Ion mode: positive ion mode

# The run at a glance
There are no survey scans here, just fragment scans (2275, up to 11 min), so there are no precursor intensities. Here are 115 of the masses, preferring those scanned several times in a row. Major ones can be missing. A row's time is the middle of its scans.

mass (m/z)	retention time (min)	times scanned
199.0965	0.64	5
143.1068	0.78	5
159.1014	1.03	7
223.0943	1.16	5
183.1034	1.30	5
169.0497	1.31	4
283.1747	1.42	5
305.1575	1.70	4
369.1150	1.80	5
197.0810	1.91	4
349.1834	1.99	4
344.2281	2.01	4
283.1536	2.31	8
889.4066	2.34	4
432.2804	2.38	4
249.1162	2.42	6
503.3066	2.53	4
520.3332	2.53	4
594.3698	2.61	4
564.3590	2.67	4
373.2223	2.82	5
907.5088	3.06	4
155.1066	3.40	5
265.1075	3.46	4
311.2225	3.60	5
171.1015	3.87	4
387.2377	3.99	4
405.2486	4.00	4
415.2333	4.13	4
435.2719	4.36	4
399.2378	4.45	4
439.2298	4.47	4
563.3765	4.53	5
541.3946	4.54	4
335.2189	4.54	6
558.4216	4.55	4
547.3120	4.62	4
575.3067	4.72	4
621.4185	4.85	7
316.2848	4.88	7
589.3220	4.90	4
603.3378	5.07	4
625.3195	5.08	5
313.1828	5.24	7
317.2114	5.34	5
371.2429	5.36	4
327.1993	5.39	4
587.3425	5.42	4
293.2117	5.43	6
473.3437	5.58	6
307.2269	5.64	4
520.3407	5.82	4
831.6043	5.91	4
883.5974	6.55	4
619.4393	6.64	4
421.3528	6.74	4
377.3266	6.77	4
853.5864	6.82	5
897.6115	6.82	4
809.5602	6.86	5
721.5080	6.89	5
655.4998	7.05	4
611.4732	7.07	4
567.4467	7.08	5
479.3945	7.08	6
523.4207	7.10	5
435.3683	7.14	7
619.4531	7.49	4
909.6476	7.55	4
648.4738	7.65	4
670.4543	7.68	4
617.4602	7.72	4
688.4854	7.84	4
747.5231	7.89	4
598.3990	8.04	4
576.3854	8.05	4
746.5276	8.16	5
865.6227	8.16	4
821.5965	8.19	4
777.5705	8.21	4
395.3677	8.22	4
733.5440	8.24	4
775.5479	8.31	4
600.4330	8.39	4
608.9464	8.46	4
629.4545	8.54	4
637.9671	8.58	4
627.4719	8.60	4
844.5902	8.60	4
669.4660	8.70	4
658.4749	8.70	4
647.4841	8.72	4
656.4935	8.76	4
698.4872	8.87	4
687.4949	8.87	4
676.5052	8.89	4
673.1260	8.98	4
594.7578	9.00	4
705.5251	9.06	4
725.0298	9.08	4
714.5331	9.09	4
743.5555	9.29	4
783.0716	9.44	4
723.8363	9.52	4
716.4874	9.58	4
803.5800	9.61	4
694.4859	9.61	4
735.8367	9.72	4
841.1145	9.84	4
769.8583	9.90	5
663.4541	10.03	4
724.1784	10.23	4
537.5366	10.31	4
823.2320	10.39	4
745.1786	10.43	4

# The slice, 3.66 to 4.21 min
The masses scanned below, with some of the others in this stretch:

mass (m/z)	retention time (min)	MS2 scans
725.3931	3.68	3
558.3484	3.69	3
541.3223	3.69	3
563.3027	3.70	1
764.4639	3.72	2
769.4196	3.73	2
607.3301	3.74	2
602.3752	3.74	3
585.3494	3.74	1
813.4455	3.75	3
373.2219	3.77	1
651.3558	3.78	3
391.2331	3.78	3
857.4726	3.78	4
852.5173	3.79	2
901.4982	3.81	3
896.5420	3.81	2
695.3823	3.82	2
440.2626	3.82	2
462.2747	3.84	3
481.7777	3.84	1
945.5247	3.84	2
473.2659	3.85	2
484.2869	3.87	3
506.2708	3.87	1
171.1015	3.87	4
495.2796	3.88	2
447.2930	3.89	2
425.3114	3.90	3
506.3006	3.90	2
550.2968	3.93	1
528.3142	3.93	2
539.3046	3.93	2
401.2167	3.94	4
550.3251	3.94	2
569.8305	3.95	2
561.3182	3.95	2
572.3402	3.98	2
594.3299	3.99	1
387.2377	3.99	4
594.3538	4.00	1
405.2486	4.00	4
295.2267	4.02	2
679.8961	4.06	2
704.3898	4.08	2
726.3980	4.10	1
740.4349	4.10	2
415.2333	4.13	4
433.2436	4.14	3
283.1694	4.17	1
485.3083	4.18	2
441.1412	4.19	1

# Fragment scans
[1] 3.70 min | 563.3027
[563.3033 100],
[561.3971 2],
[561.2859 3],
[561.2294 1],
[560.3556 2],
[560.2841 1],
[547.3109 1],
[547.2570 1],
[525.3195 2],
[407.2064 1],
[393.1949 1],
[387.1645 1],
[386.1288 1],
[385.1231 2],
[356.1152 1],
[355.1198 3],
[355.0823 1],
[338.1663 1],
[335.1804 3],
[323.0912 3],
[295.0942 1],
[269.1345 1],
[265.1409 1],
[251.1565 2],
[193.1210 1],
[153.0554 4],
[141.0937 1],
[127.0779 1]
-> Composition C25H48NaO12+; not identified further. This ion alone may not settle the call.

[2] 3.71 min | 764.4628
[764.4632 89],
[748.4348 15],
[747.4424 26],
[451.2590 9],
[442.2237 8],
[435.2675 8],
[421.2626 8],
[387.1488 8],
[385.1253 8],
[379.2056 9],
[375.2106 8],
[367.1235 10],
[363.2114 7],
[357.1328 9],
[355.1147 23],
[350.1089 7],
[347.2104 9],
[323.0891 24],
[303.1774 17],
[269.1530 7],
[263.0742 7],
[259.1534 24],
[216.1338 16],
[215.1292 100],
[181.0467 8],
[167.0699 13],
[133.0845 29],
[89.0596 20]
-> Best ion formula, uncertain: C34H70NO17+. This scan alone may not settle the call.

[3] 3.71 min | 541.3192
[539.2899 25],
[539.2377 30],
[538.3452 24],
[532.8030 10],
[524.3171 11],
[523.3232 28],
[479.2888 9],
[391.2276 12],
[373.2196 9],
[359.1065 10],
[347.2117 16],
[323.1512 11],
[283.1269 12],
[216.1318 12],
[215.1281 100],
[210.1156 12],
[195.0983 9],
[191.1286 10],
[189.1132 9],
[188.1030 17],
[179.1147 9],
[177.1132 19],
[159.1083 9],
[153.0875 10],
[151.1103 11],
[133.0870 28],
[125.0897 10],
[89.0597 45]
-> Best ion formula, uncertain: C25H49O12+. This scan alone may not settle the call.

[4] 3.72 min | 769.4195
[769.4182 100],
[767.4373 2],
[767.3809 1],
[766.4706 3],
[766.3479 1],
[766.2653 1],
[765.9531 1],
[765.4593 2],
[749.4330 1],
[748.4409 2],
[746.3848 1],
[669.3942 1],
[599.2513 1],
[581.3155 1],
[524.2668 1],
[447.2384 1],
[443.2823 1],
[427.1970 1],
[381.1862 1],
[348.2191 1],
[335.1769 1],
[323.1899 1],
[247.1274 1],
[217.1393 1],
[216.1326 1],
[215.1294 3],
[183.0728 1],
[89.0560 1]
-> Best ion formula, uncertain: C34H66NaO17+. This ion alone may not settle the call.

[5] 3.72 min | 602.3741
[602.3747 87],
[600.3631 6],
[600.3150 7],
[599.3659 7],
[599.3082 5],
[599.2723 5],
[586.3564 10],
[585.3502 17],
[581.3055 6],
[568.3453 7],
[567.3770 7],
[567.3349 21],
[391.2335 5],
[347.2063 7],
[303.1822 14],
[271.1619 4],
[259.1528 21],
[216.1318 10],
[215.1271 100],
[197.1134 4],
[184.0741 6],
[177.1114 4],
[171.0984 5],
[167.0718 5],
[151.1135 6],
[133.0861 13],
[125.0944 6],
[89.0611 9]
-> Likely formula C27H52O13 ([M+NH4]+, ion C27H56NO13+). (p = 0.93).
Chance of each structure for C27H52O13 [M+NH4]+:
O=C(O)CCCCCCCC(=O)OCCOCCOCCOCCOCCOCCOCCOCCOCCO (in silico) (19%)
none of these (81%)
Peaks:
133.0861: C6H13O3+
177.1114: C8H17O4+
215.1271: C11H19O4+
259.1528: C13H23O5+
303.1822: C18H25NO3+•
567.3349: C27H51O12+ loss of H2O + NH3
585.3502: C27H53O13+ loss of NH3
602.3747: C27H56NO13+ (precursor)

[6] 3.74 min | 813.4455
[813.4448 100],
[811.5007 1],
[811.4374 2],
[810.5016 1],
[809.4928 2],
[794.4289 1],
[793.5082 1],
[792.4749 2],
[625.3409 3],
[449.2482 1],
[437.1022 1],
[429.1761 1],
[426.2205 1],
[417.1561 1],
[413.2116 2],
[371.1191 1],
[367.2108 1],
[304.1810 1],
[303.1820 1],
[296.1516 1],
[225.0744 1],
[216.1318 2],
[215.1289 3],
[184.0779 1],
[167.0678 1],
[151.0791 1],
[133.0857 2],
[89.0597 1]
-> Low-mass fragments fit 133.0857 C6H13O3+, 89.0597 C4H9O2+. Often a marker: 133.0857 (polyethylene glycol unit), 89.0597 (polyethylene glycol unit); isomers are possible.

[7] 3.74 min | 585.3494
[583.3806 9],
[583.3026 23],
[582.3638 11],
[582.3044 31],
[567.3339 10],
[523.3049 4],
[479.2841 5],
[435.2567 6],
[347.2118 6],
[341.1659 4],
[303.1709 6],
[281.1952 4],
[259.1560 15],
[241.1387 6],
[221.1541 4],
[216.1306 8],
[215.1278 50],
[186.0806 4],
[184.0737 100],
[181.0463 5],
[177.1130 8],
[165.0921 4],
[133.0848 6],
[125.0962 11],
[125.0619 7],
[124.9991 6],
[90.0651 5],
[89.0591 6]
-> Elutes with scan 5, and together they fit one molecule, C27H52O13, as [M+NH4]+ there and [M+H]+ here. From this scan alone: Low-mass fragments fit 125.0962 C8H13O+, 89.0591 C4H9O2+.

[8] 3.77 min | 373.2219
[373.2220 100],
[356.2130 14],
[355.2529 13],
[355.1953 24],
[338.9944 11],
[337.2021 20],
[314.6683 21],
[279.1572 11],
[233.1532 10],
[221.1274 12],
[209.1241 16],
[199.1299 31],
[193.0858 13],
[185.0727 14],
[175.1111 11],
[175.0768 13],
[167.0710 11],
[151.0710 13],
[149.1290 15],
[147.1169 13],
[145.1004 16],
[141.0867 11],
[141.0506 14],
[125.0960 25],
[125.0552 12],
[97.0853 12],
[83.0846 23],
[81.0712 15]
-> Best ion formula, uncertain: C19H33O7+. This scan alone may not settle the call.

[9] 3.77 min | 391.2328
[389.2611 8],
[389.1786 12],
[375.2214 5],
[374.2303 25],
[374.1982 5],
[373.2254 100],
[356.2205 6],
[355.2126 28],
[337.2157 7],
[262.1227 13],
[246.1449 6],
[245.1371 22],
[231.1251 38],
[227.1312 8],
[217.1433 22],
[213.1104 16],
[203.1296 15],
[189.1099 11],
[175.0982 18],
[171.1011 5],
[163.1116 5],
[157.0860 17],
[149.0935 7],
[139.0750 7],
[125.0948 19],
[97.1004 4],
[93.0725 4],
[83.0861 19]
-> Best ion formula, uncertain: C19H35O8+. This scan alone may not settle the call.

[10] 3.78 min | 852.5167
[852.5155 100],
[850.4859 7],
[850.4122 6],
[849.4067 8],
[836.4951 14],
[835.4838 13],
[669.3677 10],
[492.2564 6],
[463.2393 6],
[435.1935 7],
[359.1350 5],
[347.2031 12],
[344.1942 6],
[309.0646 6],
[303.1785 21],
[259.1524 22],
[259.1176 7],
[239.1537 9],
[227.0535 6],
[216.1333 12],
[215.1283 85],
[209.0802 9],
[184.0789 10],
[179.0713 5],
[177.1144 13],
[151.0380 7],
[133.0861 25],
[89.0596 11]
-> Low-mass fragments fit 133.0861 C6H13O3+, 89.0596 C4H9O2+. Often a marker: 133.0861 (polyethylene glycol unit); isomers are possible.

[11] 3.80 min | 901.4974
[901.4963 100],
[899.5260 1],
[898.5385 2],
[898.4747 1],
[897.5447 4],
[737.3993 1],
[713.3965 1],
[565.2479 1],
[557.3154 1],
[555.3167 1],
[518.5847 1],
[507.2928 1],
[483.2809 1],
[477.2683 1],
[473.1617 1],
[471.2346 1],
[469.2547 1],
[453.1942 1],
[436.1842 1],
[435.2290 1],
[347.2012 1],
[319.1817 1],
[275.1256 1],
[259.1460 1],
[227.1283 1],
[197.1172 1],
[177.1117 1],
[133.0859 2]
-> Low-mass fragments fit 133.0859 C6H13O3+. Often a marker: 133.0859 (polyethylene glycol unit); isomers are possible.

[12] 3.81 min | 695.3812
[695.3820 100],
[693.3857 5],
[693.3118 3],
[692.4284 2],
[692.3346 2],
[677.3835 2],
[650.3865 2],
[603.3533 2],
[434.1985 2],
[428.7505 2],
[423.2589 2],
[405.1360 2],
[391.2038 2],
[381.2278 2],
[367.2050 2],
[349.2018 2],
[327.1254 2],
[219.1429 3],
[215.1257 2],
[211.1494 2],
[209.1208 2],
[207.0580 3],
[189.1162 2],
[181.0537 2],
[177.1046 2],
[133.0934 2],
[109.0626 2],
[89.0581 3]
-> Best ion formula, uncertain: C31H60NaO15+. This ion alone may not settle the call.

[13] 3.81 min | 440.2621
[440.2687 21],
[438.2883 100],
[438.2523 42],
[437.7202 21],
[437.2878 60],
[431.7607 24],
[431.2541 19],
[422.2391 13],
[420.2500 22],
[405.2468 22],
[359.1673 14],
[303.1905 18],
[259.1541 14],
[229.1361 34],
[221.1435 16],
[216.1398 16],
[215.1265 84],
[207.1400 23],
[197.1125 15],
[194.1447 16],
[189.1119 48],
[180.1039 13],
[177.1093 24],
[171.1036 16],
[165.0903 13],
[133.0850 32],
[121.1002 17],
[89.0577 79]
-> No annotation.

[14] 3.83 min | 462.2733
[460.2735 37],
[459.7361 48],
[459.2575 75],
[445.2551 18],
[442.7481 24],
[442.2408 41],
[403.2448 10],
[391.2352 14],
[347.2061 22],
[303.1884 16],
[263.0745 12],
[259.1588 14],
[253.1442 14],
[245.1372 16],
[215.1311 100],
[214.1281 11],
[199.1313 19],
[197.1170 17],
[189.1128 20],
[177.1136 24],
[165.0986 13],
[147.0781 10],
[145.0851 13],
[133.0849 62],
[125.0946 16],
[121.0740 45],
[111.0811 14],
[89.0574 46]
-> Low-mass fragments fit 111.0811 C7H11O+.

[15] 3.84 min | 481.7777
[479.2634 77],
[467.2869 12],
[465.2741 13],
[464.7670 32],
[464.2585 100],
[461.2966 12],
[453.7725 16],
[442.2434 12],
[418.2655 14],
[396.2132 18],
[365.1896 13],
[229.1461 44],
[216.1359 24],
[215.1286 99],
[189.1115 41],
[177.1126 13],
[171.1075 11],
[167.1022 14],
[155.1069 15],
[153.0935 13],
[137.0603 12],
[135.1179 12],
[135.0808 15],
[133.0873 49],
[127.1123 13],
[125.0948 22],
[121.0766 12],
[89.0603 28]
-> Low-mass fragments fit 155.1069 C9H15O2+, 137.0603 C8H9O2+, 135.0808 C9H11O+, 127.1123 C8H15O+, 121.0766 C7H9N2+, 89.0603 C4H9O2+. Often a marker: 89.0603 (polyethylene glycol unit); isomers are possible.

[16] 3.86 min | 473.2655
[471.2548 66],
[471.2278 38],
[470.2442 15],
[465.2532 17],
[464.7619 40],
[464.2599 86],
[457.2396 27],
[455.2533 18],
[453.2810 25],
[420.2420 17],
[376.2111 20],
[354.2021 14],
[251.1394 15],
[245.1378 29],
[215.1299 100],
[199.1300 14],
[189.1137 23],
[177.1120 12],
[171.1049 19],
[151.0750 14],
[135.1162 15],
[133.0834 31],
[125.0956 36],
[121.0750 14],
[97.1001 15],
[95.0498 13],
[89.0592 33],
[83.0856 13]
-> Low-mass fragments fit 135.1162 C10H15+, 95.0498 C6H7O+, 89.0592 C4H9O2+, 83.0856 C6H11+. Often a marker: 89.0592 (polyethylene glycol unit); isomers are possible.

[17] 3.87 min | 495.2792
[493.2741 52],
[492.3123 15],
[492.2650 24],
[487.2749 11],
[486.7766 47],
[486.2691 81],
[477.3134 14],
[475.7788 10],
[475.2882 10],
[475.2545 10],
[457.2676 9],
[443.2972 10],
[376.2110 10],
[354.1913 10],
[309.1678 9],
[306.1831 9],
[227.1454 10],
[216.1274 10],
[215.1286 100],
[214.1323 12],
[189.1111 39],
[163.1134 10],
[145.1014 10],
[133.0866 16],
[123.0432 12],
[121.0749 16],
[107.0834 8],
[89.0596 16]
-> Best ion formula, uncertain: C23H43O11+. This scan alone may not settle the call. Much of the strong signal is not assigned to this ion.

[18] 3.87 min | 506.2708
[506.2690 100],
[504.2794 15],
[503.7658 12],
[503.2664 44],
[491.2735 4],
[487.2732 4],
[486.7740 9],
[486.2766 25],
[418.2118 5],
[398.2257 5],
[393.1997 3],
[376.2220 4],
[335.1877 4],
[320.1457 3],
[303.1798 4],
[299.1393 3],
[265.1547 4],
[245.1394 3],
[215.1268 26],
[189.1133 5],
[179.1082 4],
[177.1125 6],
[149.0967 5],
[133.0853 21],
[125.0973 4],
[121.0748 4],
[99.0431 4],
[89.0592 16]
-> Low-mass fragments fit 149.0967 C10H13O+, 89.0592 C4H9O2+. Often a marker: 89.0592 (polyethylene glycol unit); isomers are possible.

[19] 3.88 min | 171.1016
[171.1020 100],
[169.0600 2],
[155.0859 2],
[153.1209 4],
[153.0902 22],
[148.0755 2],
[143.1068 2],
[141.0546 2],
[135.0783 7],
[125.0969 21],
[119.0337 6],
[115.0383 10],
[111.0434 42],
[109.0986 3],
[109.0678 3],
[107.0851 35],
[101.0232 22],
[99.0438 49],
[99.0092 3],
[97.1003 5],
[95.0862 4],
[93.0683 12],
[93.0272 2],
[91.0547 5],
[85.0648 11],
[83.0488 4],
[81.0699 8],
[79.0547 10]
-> Composition C9H15O3+; not identified further. (p = 1.00).
Peaks:
79.0547: C6H7+ loss of C3H8O3
81.0699: C6H9+ loss of C3H6O3
83.0488: C5H7O+ loss of C4H8O2
85.0648: C5H9O+ loss of C4H6O2
91.0547: C7H7+
95.0862: C7H11+ loss of C2H4O3
97.1003: C7H13+ loss of C2H2O3
99.0438: C5H7O2+ loss of C4H8O
101.0232: C4H5O3+ loss of C5H10
107.0851: C8H11+ loss of CH2O2 + H2O
111.0434: C6H7O2+ loss of C3H8O
115.0383: C5H7O3+ loss of C4H8
125.0969: C8H13O+ loss of CH2O2
141.0546: C7H9O3+ loss of C2H6
143.1068: C8H15O2+ loss of CO
153.0902: C9H13O2+ loss of H2O
171.1020: C9H15O3+ (precursor)

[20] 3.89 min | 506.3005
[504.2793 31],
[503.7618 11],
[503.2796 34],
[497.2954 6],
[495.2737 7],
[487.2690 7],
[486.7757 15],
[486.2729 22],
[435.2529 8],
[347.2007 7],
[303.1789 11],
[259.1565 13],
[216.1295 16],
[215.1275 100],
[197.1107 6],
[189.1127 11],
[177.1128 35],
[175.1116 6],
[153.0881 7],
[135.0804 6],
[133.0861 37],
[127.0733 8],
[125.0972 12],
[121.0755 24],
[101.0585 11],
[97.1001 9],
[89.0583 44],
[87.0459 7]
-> Low-mass fragments fit 135.0804 C9H11O+, 133.0861 C6H13O3+, 121.0755 C7H9N2+. Often a marker: 133.0861 (polyethylene glycol unit); isomers are possible.

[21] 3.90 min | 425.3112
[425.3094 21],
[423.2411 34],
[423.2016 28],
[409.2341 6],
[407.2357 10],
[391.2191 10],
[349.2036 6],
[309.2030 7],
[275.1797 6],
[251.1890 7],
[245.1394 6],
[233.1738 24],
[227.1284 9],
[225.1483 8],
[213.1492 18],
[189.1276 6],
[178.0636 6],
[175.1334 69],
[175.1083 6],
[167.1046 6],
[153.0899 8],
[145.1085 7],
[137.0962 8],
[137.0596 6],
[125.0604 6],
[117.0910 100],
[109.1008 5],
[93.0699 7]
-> Likely PPG (7), CC(O)COC(C)COC(C)COC(C)COC(C)COC(C)COC(C)CO (C21H44O8, [M+H]+). (p = 0.82).
Chance of each structure for C21H44O8 [M+H]+:
PPG (7), CC(O)COC(C)COC(C)COC(C)COC(C)COC(C)COC(C)CO (82%)
none of these (18%)
Peaks:
93.0699: C7H9+
109.1008: C8H13+
117.0910: C6H13O2+
125.0604: C7H9O2+
137.0596: C8H9O2+
137.0962: C9H13O+
175.1334: C9H19O3+
189.1276: C13H17O+
213.1492: C12H21O3+
225.1483: C13H21O3+
227.1284: C12H19O4+
233.1738: C12H25O4+
425.3094: C21H45O8+ (precursor)

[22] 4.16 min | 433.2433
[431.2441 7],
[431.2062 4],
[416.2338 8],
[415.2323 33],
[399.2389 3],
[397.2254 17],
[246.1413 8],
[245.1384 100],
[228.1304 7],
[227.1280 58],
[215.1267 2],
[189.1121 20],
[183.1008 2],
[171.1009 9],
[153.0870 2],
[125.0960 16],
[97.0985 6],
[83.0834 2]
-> Best ion formula, uncertain: C21H37O9+.
Peaks:
125.0960: C8H13O+
171.1009: C9H15O3+
189.1121: C9H17O4+
227.1280: C12H19O4+
245.1384: C12H21O5+
415.2323: C21H35O8+ loss of H2O

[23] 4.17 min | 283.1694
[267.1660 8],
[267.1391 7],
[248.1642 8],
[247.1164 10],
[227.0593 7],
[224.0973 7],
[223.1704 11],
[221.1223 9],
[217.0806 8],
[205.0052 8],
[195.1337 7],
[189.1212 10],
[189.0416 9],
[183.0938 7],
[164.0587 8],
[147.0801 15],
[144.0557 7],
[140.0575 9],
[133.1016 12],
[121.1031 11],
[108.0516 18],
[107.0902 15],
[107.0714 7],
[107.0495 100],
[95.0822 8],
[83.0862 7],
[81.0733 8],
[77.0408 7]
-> Composition C19H23O2+; not identified further. (p = 0.91).
Peaks:
83.0862: C6H11+
107.0495: C7H7O+
133.1016: C10H13+
147.0801: C10H11O+
267.1391: C18H19O2+ loss of CH4

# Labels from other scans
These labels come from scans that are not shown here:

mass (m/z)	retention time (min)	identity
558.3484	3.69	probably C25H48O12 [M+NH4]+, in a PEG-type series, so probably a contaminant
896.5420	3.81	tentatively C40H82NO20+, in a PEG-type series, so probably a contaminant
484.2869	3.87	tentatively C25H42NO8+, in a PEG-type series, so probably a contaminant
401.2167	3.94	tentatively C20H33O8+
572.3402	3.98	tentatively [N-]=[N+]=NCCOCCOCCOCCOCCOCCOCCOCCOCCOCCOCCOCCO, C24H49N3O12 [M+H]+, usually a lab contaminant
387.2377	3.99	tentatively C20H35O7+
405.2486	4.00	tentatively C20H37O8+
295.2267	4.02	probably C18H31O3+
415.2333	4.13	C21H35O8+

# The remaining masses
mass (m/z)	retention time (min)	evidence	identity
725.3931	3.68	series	likely an ethoxylated polymer, one of a series 44.026 Da apart in neutral mass
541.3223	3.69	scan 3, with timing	probably [M+H]+ of the molecule that gives 558.3484 (C25H48O12), in a PEG-type series, so probably a contaminant
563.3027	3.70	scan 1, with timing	probably [M+Na]+ of the molecule that gives 558.3484 (C25H48O12), in a PEG-type series, so probably a contaminant
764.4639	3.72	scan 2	tentatively C34H70NO17+, in a PEG-type series, so probably a contaminant
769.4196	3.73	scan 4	tentatively C34H66NaO17+, in a PEG-type series, so probably a contaminant
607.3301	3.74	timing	probably [M+Na]+ of the molecule that gives 602.3752 (C27H52O13), in a PEG-type series, so probably a contaminant
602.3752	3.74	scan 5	probably C27H52O13 [M+NH4]+, in a PEG-type series, so probably a contaminant
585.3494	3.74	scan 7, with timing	probably [M+H]+ of the molecule that gives 602.3752 (C27H52O13), in a PEG-type series, so probably a contaminant
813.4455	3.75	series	likely an ethoxylated polymer, one of a series 44.026 Da apart in neutral mass
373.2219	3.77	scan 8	tentatively C19H33O7+
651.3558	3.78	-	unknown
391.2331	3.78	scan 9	tentatively C19H35O8+
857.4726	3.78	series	likely an ethoxylated polymer, one of a series 44.026 Da apart in neutral mass
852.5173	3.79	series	likely an ethoxylated polymer, one of a series 44.026 Da apart in neutral mass
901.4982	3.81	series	likely an ethoxylated polymer, one of a series 44.026 Da apart in neutral mass
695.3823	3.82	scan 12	tentatively C31H60NaO15+
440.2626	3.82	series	likely an ethoxylated polymer, one of a series 44.026 Da apart in neutral mass
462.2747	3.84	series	likely an ethoxylated polymer, one of a series 44.026 Da apart in neutral mass
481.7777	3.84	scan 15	unknown
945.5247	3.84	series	likely an ethoxylated polymer, one of a series 44.026 Da apart in neutral mass
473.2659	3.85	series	likely an ethoxylated polymer, one of a series 44.026 Da apart in neutral mass
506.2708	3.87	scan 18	unknown
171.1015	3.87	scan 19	C9H15O3+
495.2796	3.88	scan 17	tentatively C23H43O11+ (the spectrum may be mixed), in a PEG-type series, so probably a contaminant
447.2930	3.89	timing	probably [M+Na]+ of the molecule that gives 425.3114 (likely PPG (7)), usually a lab contaminant
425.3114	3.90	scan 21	likely PPG (7), C21H44O8 [M+H]+, usually a lab contaminant
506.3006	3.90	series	likely an ethoxylated polymer, one of a series 44.026 Da apart in neutral mass
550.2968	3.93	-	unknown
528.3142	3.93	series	likely an ethoxylated polymer, one of a series 44.026 Da apart in neutral mass
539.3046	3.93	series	likely an ethoxylated polymer, one of a series 44.026 Da apart in neutral mass
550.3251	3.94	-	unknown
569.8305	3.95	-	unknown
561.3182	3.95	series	likely an ethoxylated polymer, one of a series 44.026 Da apart in neutral mass
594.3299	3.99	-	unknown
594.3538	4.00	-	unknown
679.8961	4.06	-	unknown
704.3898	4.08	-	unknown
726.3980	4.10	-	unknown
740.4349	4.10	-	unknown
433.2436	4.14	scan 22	tentatively C21H37O9+
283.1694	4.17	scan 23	C19H23O2+
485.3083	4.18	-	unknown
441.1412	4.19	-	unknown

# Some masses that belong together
- At 3.69 min, 3 masses probably come from one molecule, C25H48O12, in a PEG-type series, so probably a contaminant: 558.3484 [M+NH4]+, 541.3223 [M+H]+ and 563.3027 [M+Na]+.
- At 3.74 min, 3 masses probably come from one molecule, C27H52O13, in a PEG-type series, so probably a contaminant: 602.3752 [M+NH4]+, 585.3494 [M+H]+ and 607.3301 [M+Na]+.
- At 3.90 min, 2 masses probably come from one molecule, likely PPG (7) (C21H44O8), usually a lab contaminant: 425.3114 [M+H]+ and 447.2930 [M+Na]+.